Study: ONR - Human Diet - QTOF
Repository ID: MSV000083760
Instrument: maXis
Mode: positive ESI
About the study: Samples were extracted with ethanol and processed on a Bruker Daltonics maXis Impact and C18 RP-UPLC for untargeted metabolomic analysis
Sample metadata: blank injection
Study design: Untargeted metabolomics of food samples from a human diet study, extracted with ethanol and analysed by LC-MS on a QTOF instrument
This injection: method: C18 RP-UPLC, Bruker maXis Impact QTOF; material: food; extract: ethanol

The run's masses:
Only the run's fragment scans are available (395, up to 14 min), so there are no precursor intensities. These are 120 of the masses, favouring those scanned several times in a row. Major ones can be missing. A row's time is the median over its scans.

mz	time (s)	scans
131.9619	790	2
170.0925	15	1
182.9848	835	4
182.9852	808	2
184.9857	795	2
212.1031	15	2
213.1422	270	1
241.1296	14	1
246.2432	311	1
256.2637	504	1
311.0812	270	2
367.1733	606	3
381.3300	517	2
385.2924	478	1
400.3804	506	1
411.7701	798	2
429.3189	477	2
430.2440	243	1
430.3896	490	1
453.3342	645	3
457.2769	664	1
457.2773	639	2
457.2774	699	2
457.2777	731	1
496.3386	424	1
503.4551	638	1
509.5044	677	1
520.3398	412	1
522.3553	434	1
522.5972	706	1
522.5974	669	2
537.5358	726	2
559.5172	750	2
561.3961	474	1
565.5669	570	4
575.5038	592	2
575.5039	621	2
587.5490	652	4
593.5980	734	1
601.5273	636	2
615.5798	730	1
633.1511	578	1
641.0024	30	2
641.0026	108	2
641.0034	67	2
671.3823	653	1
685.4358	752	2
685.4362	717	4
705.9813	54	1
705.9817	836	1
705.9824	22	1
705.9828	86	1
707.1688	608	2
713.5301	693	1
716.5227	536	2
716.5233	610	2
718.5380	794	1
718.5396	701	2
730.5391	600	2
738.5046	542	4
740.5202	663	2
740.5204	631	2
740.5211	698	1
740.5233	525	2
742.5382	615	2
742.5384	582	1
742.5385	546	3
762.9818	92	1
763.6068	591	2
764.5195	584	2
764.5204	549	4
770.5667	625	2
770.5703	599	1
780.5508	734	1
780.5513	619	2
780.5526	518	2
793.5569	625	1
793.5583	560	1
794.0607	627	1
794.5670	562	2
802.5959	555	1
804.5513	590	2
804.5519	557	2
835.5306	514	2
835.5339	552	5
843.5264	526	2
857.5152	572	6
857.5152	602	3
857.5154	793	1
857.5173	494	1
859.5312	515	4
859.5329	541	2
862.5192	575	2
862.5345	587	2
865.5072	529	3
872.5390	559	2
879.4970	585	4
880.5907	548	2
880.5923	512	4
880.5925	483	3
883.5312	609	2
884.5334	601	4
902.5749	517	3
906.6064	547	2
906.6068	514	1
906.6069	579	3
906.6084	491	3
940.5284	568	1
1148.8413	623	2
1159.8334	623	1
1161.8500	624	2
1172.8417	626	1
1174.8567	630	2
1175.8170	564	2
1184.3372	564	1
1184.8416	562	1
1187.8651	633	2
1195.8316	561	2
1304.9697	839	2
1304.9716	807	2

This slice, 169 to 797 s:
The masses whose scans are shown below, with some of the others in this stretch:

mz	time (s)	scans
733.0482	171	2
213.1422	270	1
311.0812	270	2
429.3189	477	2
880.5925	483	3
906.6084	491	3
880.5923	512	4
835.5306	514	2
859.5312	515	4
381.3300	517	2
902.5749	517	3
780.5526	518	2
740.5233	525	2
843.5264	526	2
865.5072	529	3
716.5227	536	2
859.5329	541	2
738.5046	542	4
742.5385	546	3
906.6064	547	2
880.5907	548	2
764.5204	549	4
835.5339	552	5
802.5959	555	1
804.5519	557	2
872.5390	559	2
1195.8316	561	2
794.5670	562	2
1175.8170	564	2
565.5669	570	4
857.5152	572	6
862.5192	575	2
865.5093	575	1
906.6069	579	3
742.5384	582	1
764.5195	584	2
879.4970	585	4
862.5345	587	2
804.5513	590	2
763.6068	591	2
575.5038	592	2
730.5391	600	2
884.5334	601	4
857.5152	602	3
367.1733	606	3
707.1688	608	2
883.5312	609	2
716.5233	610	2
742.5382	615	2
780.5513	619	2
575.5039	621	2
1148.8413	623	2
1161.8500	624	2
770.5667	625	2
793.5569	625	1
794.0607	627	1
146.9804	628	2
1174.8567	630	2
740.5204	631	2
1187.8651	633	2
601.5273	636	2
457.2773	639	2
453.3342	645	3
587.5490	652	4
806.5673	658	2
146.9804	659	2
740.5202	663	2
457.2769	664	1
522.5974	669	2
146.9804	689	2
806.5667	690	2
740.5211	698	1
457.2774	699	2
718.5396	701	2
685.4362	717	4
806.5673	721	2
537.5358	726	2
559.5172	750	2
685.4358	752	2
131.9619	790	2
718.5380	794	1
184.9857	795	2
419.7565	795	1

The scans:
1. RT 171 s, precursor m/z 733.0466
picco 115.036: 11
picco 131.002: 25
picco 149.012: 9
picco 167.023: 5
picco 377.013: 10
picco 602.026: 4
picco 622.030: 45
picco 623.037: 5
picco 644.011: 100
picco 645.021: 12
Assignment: Formula candidates: C21H27NaO25P+, score 0.09.

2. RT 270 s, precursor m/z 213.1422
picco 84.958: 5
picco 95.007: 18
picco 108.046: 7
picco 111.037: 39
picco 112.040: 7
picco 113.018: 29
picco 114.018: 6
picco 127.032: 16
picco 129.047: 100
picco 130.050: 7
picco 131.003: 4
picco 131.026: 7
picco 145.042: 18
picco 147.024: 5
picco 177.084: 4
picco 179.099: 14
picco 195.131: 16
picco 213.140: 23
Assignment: Losses from the precursor: H2O to 195.131.

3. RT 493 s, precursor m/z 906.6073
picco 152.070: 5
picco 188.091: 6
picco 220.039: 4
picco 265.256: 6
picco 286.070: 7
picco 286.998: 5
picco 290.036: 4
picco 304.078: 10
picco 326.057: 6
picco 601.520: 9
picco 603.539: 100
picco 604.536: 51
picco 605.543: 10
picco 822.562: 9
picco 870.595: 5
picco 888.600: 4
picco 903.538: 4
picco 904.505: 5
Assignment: Tentatively CCCCCC=CCC=CCCCCCCCC(=O)OC(COC(=O)CCCCCCCCCCCCCCCCC)COP(=O)(O)OCCNCC1(O)OCC(O)C(O)C1O or a related isomer (C47H88NO13P, [M+H]+). Likely class: Glycerophospholipids.
Possible structures for C47H88NO13P [M+H]+ (probability):
  CCCCCC=CCC=CCCCCCCCC(=O)OC(COC(=O)CCCCCCCCCCCCCCCCC)COP(=O)(O)OCCNCC1(O)OCC(O)C(O)C1O (0.29)
  other (0.71)
Peaks:
  888.600 C47H87NO12P+
  822.562 C46H81NO9P+
  603.539 C39H71O4+
  601.520 C39H69O4+
  326.057 C17H13NO4P+
  188.091 C8H14NO4+
  152.070 C8H10NO2+

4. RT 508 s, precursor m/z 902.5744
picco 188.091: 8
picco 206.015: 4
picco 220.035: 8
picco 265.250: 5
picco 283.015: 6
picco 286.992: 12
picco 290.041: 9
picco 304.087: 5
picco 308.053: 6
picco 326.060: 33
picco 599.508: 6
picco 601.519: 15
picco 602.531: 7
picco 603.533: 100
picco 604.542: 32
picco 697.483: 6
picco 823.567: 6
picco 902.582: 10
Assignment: Likely formula C45H86NO13P ([M+Na]+, ion C45H86NNaO13P+). Likely class: Glycerophospholipids. This ion alone may not settle the call.
Peaks:
  902.582 C45H86NNaO13P+ (precursor)
  599.508 C39H67O4+
  286.992 C8H9NaO8P+
  265.250 C16H34NaO+
  220.035 C5H12NNaO5P+
  188.091 C8H14NO4+

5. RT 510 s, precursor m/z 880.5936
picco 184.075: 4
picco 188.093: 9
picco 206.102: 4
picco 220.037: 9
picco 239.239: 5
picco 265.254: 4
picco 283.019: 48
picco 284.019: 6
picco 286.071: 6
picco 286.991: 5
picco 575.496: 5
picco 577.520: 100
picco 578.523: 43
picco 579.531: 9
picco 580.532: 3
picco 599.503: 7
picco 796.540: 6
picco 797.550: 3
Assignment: The ion is C45H87NO13P+. Likely class: Glycerophospholipids.
Peaks:
  796.540 C40H79NO12P+
  577.520 C37H69O4+
  239.239 C16H31O+
  220.037 C7H11NO5P+
  206.102 C8H16NO5+

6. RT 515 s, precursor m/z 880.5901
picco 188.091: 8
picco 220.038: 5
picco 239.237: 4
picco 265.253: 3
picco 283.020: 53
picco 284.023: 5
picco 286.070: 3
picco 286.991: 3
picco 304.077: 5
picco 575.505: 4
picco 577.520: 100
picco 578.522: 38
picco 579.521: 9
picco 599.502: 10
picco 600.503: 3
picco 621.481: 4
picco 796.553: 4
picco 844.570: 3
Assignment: Likely formula C45H86NO13P ([M+H]+, ion C45H87NO13P+). Likely class: Glycerophospholipids.
Peaks:
  577.520 C37H69O4+
  575.505 C37H67O4+
  239.237 C16H31O+
  220.038 C7H11NO5P+
  188.091 C8H14NO4+

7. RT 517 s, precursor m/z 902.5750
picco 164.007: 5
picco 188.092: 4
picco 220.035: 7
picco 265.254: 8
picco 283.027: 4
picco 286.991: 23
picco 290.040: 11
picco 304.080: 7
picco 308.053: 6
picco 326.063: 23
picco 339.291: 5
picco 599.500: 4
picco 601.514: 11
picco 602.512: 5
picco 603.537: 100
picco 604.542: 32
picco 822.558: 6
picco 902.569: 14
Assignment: Likely formula C45H86NO13P ([M+Na]+, ion C45H86NNaO13P+). Likely class: Glycerophospholipids. This ion alone may not settle the call.
Peaks:
  902.569 C45H86NNaO13P+ (precursor)
  822.558 C44H82NNaO9P+
  339.291 C21H39O3+
  290.040 C8H14NNaO7P+
  265.254 C18H33O+
  220.035 C5H12NNaO5P+
  188.092 C8H14NO4+
  164.007 C2H8NNaO4P+

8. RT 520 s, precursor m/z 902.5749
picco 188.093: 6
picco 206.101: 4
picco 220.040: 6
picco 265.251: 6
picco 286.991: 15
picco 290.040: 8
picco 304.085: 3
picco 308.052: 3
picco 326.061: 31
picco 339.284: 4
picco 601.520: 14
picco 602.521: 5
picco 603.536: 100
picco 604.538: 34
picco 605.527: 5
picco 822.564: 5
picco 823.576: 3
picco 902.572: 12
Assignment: Tentative composition C45H86NNaO13P+. This ion alone may not settle the call.
Peaks:
  902.572 C45H86NNaO13P+ (precursor)
  822.564 C44H82NNaO9P+
  290.040 C8H14NNaO7P+
  265.251 C16H34NaO+
  188.093 C8H14NO4+

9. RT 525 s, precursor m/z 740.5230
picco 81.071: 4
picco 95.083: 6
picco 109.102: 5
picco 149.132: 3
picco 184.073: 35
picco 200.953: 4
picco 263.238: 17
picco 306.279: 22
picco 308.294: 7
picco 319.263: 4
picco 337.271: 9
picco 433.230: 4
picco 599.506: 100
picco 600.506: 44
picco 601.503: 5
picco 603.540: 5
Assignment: The ion is C41H75NO8P+. Likely class: Glycerophospholipids.
Peaks:
  599.506 C39H67O4+
  319.263 C21H35O2+
  308.294 C20H38NO+
  306.279 C20H36NO+
  263.238 C18H31O+
  184.073 C5H15NO4P+
  109.102 C8H13+
  81.071 C6H9+

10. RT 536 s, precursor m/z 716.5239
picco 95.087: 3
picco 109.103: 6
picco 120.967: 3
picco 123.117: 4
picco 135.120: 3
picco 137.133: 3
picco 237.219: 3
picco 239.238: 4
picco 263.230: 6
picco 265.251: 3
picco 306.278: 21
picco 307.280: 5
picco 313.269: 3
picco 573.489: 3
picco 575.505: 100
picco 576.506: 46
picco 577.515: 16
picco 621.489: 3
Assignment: phosphatidylethanolamine; PE 34:2; C39H74NO8P; [M+H]+.
Peaks:
  575.505 C37H67O4+
  306.278 C20H36NO+
  123.117 C9H15+

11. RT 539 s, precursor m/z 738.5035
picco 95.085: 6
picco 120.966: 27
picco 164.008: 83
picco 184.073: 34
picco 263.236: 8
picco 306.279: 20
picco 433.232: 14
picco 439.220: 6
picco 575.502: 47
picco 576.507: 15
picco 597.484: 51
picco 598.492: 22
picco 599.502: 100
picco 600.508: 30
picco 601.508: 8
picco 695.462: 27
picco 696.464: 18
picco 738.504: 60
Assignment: The ion is C39H74NNaO8P+. Likely class: Glycerophospholipids.
Peaks:
  738.504 C39H74NNaO8P+ (precursor)
  695.462 C37H69NaO8P+
  599.502 C37H68NaO4+
  598.492 C33H70NNaO4P+
  597.484 C37H66NaO4+
  439.220 C21H37NaO6P+
  433.232 C19H39NaO7P+
  164.008 C2H8NNaO4P+
  95.085 C7H11+

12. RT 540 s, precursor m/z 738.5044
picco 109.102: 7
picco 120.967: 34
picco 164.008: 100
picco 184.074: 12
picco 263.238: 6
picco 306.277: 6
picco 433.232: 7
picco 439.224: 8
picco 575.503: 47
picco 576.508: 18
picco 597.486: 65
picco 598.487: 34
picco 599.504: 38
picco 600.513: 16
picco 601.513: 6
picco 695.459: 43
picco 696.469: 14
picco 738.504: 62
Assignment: The ion is C39H74NNaO8P+. Likely class: Glycerophospholipids.
Peaks:
  738.504 C39H74NNaO8P+ (precursor)
  695.459 C37H69NaO8P+
  598.487 C38H64NO4+
  597.486 C37H66NaO4+
  439.224 C21H37NaO6P+
  433.232 C19H39NaO7P+
  306.277 C18H37NNaO+
  263.238 C18H31O+
  164.008 C2H8NNaO4P+
  109.102 C8H13+

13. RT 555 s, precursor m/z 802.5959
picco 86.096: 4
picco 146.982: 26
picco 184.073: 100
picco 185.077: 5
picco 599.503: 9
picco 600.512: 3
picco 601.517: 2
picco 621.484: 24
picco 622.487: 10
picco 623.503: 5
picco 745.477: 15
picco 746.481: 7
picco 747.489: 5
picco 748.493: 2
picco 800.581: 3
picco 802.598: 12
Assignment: Probably PC 36:2;O, C44H84NO9P, as [M+H]+.
Peaks:
  802.598 C44H85NO9P+ (precursor)
  621.484 C34H70O7P+
  184.073 C5H15NO4P+

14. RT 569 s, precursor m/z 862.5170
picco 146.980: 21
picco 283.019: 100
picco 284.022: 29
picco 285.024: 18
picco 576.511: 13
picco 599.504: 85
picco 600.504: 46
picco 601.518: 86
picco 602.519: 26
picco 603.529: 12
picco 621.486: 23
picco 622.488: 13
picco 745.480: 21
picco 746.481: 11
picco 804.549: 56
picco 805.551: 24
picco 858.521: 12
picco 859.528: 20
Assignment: Tentative composition C45H78NNaO11P+. This ion alone may not settle the call.
Peaks:
  283.019 C6H13NaO9P+
  146.980 C3HNO6+•

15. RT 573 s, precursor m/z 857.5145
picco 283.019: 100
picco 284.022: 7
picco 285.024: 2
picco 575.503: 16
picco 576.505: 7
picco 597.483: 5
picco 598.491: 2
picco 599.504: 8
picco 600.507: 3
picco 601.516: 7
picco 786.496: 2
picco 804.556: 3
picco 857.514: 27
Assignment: Probably PI 34:2, C43H79O13P, as [M+Na]+.
Peaks:
  857.514 C43H79NaO13P+ (precursor)
  283.019 C6H13NaO9P+

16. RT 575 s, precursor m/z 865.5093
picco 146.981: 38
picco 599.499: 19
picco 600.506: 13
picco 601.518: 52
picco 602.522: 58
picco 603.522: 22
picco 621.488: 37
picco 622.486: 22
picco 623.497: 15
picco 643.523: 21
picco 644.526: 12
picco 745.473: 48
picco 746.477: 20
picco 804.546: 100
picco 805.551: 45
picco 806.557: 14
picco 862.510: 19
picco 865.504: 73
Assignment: No confident match or formula.

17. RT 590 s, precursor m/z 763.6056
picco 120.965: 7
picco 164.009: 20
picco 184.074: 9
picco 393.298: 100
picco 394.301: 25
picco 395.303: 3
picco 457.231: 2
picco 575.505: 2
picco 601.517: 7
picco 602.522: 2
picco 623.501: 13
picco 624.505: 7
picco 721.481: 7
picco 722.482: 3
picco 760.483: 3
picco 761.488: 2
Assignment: The ion is C44H84NaO8+. A better scan would help confirm this.
Peaks:
  601.517 C37H70NaO4+

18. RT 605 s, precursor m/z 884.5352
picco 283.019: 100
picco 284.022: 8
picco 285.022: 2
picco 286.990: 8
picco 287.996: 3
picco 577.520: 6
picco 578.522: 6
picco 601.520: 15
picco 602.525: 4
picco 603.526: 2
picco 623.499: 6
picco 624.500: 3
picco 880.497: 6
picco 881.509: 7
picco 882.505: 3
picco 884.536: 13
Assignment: Probably PI 36:3, C45H81O13P, as [M+Na]+. What was isolated is the M+1 isotope of that ion.

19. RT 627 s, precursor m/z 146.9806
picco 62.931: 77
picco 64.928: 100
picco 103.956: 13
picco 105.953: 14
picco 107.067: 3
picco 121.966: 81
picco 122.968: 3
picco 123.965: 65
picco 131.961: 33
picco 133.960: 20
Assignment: Reads as inorganic or metal-containing ion. Possibly formed in the source.

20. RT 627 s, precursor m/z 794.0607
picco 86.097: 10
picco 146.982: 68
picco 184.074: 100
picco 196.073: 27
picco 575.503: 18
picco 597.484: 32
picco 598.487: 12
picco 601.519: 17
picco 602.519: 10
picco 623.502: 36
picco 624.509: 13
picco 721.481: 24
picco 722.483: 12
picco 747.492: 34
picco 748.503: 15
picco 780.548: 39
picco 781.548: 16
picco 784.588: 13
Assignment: No confident match or formula.

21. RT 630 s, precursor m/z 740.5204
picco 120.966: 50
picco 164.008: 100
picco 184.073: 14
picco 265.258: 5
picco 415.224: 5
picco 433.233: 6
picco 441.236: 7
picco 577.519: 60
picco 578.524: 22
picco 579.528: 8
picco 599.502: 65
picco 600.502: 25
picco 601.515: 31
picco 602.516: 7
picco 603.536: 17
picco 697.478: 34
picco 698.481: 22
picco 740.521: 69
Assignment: Tentative composition C39H76NNaO8P+. Likely class: Glycerophospholipids.
Peaks:
  740.521 C39H76NNaO8P+ (precursor)
  697.478 C37H71NaO8P+
  601.515 C37H70NaO4+
  599.502 C37H68NaO4+
  441.236 C21H39NaO6P+
  164.008 C2H8NNaO4P+

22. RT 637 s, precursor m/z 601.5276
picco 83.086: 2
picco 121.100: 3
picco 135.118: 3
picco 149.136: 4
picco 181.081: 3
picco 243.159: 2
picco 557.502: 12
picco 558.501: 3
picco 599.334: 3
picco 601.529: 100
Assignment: Unknown.

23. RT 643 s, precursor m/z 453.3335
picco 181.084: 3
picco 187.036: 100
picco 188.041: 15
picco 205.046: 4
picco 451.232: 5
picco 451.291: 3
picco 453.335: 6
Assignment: Tentative composition C28H46NaO3+.
Possible structures for C28H46O3 [M+Na]+ (probability):
  Cc1c(O)cc2c(c1C=O)OC(C)(CCCC(C)CCCC(C)CCCC(C)C)CC2 (0.11)
  Cc1cc(O)c(C=O)c2c1OC(C)(CCCC(C)CCCC(C)CCCC(C)C)CC2 (0.10)
  CC(=O)c1c(O)ccc2c1OC(C)(CCCC(C)CCCC(C)CCCC(C)C)CC2 (0.06)
  CC(=O)c1cc2c(cc1O)OC(C)(CCCC(C)CCCC(C)CCCC(C)C)CC2 (0.04)
  other (0.69)
Peaks:
  453.335 C28H46NaO3+ (precursor)
  187.036 C9H8NaO3+

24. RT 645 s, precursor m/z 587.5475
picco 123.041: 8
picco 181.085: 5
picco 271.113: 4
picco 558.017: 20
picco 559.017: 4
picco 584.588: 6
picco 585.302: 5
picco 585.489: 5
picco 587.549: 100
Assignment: The ion is C36H72N2NaO2+. This ion alone may not settle the call.

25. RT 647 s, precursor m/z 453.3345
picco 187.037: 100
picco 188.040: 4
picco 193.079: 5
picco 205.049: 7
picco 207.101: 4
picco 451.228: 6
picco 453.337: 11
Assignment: Tentative composition C28H46NaO3+.
Possible structures for C28H46O3 [M+Na]+ (probability):
  Cc1c(O)cc2c(c1C=O)OC(C)(CCCC(C)CCCC(C)CCCC(C)C)CC2 (0.11)
  Cc1cc(O)c(C=O)c2c1OC(C)(CCCC(C)CCCC(C)CCCC(C)C)CC2 (0.10)
  CC(=O)c1c(O)ccc2c1OC(C)(CCCC(C)CCCC(C)CCCC(C)C)CC2 (0.06)
  CC(=O)c1cc2c(cc1O)OC(C)(CCCC(C)CCCC(C)CCCC(C)C)CC2 (0.04)
  other (0.69)
Peaks:
  453.337 C28H46NaO3+ (precursor)
  187.037 C9H8NaO3+

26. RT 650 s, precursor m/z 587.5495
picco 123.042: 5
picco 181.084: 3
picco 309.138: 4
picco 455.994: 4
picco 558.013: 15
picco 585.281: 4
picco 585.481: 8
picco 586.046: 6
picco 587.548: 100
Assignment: The ion is C36H72N2NaO2+. This ion alone may not settle the call.

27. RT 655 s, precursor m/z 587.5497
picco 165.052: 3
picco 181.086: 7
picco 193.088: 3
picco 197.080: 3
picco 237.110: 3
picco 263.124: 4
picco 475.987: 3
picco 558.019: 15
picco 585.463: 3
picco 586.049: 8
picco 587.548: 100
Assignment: The ion is C36H72N2NaO2+. This ion alone may not settle the call.

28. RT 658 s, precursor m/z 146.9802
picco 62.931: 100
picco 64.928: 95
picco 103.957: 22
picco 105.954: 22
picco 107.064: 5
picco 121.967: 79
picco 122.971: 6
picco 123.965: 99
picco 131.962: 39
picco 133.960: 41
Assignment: Reads as inorganic or metal-containing ion.

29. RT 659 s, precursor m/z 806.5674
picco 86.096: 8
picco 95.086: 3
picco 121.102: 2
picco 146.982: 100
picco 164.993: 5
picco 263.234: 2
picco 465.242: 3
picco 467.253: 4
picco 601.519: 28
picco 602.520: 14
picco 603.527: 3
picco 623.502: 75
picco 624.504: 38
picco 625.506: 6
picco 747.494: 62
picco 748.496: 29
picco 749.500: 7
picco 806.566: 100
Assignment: Tentative composition C44H82NNaO8P+. Likely class: Glycerophospholipids.
Peaks:
  806.566 C44H82NNaO8P+ (precursor)
  747.494 C41H73NaO8P+
  164.993 C2H7NaO5P+
  146.982 C2H5NaO4P+
  86.096 C5H12N+

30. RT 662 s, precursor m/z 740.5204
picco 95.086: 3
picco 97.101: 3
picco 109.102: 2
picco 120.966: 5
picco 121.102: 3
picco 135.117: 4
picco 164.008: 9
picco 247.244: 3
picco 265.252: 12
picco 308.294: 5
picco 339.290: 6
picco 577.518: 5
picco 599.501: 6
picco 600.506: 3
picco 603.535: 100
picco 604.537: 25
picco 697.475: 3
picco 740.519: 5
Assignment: Tentative composition C41H75NO8P+. Likely class: Glycerophospholipids. A better scan would help confirm this.
Peaks:
  740.519 C41H75NO8P+ (precursor)
  603.535 C39H71O4+
  599.501 C39H67O4+
  577.518 C37H69O4+
  339.290 C21H39O3+
  308.294 C20H38NO+
  265.252 C18H33O+

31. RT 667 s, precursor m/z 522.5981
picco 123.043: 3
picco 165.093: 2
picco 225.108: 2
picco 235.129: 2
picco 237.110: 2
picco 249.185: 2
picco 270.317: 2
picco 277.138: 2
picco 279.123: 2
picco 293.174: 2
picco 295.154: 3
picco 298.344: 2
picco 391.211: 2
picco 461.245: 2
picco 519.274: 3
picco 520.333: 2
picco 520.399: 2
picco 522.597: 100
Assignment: Tentative composition C36H76N+.

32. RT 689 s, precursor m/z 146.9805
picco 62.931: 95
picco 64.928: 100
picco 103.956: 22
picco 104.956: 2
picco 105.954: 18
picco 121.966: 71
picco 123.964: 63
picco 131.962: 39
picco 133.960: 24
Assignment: Reads as inorganic or metal-containing ion.

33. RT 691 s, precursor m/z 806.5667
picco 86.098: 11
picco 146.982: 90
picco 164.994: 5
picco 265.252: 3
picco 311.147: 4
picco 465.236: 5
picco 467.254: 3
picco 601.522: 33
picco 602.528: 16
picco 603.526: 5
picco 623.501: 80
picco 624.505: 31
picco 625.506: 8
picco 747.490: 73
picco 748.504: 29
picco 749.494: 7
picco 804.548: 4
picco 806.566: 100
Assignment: Tentative composition C44H82NNaO8P+. Likely class: Glycerophospholipids.
Peaks:
  806.566 C44H82NNaO8P+ (precursor)
  748.504 C41H74NaO8P+•
  747.490 C41H73NaO8P+
  601.522 C39H69O4+
  465.236 C23H39NaO6P+
  146.982 C2H5NaO4P+

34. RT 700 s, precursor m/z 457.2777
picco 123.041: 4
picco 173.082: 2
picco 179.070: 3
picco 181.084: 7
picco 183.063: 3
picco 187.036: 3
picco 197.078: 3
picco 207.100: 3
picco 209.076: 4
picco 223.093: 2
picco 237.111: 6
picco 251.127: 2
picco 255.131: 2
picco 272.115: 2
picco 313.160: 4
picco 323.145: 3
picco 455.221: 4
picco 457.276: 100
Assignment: Tentative composition C22H42NaO8+. A better scan would help confirm this.
Peaks:
  457.276 C22H42NaO8+ (precursor)
  313.160 C14H26NaO6+
  207.100 C10H16NaO3+
  197.078 C8H14NaO4+
  183.063 C7H12NaO4+
  181.084 C8H14NaO3+
  179.070 C10H11O3+
  173.082 C8H13O4+

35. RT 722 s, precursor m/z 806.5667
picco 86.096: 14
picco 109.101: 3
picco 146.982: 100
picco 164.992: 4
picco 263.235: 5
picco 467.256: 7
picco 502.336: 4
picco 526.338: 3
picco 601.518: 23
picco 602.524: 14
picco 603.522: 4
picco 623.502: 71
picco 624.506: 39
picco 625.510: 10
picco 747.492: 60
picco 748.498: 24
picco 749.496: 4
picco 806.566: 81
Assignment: Tentative composition C44H82NNaO8P+. Likely class: Glycerophospholipids.
Peaks:
  806.566 C44H82NNaO8P+ (precursor)
  747.492 C41H73NaO8P+
  624.506 C35H72NNaO4P+
  263.235 C16H32NaO+
  146.982 C2H5NaO4P+
  86.096 C5H12N+

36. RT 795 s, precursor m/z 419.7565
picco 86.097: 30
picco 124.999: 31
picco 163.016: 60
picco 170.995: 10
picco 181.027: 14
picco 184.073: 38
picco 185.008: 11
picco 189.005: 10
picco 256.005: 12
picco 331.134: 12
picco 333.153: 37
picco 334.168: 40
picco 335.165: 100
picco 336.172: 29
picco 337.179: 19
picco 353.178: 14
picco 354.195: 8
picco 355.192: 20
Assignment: Not annotated.

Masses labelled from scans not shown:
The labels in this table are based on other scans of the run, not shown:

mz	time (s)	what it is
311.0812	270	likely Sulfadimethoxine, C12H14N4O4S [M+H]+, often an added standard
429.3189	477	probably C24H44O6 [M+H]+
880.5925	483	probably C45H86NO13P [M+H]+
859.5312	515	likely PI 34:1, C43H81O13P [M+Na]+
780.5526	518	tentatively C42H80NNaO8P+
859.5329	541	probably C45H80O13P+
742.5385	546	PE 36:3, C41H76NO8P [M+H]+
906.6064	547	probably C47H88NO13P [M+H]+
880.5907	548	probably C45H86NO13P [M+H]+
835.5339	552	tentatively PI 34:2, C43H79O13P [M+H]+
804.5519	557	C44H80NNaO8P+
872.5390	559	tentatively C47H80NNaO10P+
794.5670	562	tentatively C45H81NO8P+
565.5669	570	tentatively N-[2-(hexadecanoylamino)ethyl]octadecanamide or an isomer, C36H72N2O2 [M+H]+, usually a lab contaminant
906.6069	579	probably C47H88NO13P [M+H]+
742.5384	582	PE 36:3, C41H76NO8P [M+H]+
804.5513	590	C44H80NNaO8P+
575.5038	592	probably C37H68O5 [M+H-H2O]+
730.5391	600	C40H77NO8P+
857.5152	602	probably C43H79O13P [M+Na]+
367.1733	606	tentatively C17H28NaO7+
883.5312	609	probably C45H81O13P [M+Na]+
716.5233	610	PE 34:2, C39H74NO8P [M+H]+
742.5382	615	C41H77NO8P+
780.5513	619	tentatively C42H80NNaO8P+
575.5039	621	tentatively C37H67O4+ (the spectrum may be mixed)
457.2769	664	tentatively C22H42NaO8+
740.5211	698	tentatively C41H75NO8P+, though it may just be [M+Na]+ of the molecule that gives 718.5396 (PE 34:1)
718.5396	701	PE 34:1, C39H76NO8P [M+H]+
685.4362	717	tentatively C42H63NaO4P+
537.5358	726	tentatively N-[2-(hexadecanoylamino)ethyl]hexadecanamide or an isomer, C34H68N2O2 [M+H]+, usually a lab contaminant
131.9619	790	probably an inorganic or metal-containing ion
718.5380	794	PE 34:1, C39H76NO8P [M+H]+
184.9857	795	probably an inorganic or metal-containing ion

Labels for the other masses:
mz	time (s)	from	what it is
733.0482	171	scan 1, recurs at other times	unassigned (perhaps background, or a peak's tail)
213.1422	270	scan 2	unassigned
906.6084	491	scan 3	tentatively CCCCCC=CCC=CCCCCCCCC(=O)OC(COC(=O)CCCCCCCCCCCCCCCCC)COP(=O)(O)OCCNCC1(O)OCC(O)C(O)C1O or an isomer, C47H88NO13P [M+H]+
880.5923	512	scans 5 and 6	probably C45H86NO13P [M+H]+
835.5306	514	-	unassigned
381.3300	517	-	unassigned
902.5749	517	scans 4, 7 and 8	probably C45H86NO13P [M+Na]+
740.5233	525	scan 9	C41H75NO8P+
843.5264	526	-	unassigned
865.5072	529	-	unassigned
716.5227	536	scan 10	PE 34:2, C39H74NO8P [M+H]+
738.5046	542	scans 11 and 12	C39H74NNaO8P+
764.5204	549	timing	probably [M+Na]+ of the molecule that gives 742.5385 (PE 36:3)
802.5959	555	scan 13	likely PC 36:2;O, C44H84NO9P [M+H]+
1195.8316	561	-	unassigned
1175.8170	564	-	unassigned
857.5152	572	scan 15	likely PI 34:2, C43H79O13P [M+Na]+
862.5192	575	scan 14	tentatively C45H78NNaO11P+
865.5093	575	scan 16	unassigned
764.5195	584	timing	probably [M+Na]+ of the molecule that gives 742.5384 (PE 36:3)
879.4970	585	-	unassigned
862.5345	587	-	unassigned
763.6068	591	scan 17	probably C44H84NaO8+
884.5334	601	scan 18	perhaps an isotope peak of C45H81NaO13P+
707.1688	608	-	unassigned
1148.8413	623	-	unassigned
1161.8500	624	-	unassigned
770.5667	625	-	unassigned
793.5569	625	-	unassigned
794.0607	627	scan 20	unassigned
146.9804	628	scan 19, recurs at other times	probably an inorganic or metal-containing ion (perhaps background, or a peak's tail)
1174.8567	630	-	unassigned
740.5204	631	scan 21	tentatively C39H76NNaO8P+
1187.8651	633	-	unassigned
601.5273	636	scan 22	unassigned
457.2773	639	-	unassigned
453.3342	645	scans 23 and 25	tentatively C28H46NaO3+
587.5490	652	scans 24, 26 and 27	probably C36H72N2NaO2+
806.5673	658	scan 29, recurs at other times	tentatively C44H82NNaO8P+ (perhaps background, or a peak's tail)
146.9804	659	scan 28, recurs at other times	probably an inorganic or metal-containing ion (perhaps background, or a peak's tail)
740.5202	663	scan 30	tentatively C41H75NO8P+
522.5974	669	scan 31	tentatively C36H76N+
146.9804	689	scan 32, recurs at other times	probably an inorganic or metal-containing ion (perhaps background, or a peak's tail)
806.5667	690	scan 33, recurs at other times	tentatively C44H82NNaO8P+ (perhaps background, or a peak's tail)
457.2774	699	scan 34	tentatively C22H42NaO8+
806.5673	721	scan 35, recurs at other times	tentatively C44H82NNaO8P+ (perhaps background, or a peak's tail)
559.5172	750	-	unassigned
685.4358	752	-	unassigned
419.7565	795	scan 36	unassigned

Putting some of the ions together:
- At 546 s, 2 masses probably come from one molecule, PE 36:3 (C41H76NO8P): 742.5385 [M+H]+ and 764.5204 [M+Na]+.
- At 582 s, 2 masses probably come from one molecule, PE 36:3 (C41H76NO8P): 742.5384 [M+H]+ and 764.5195 [M+Na]+.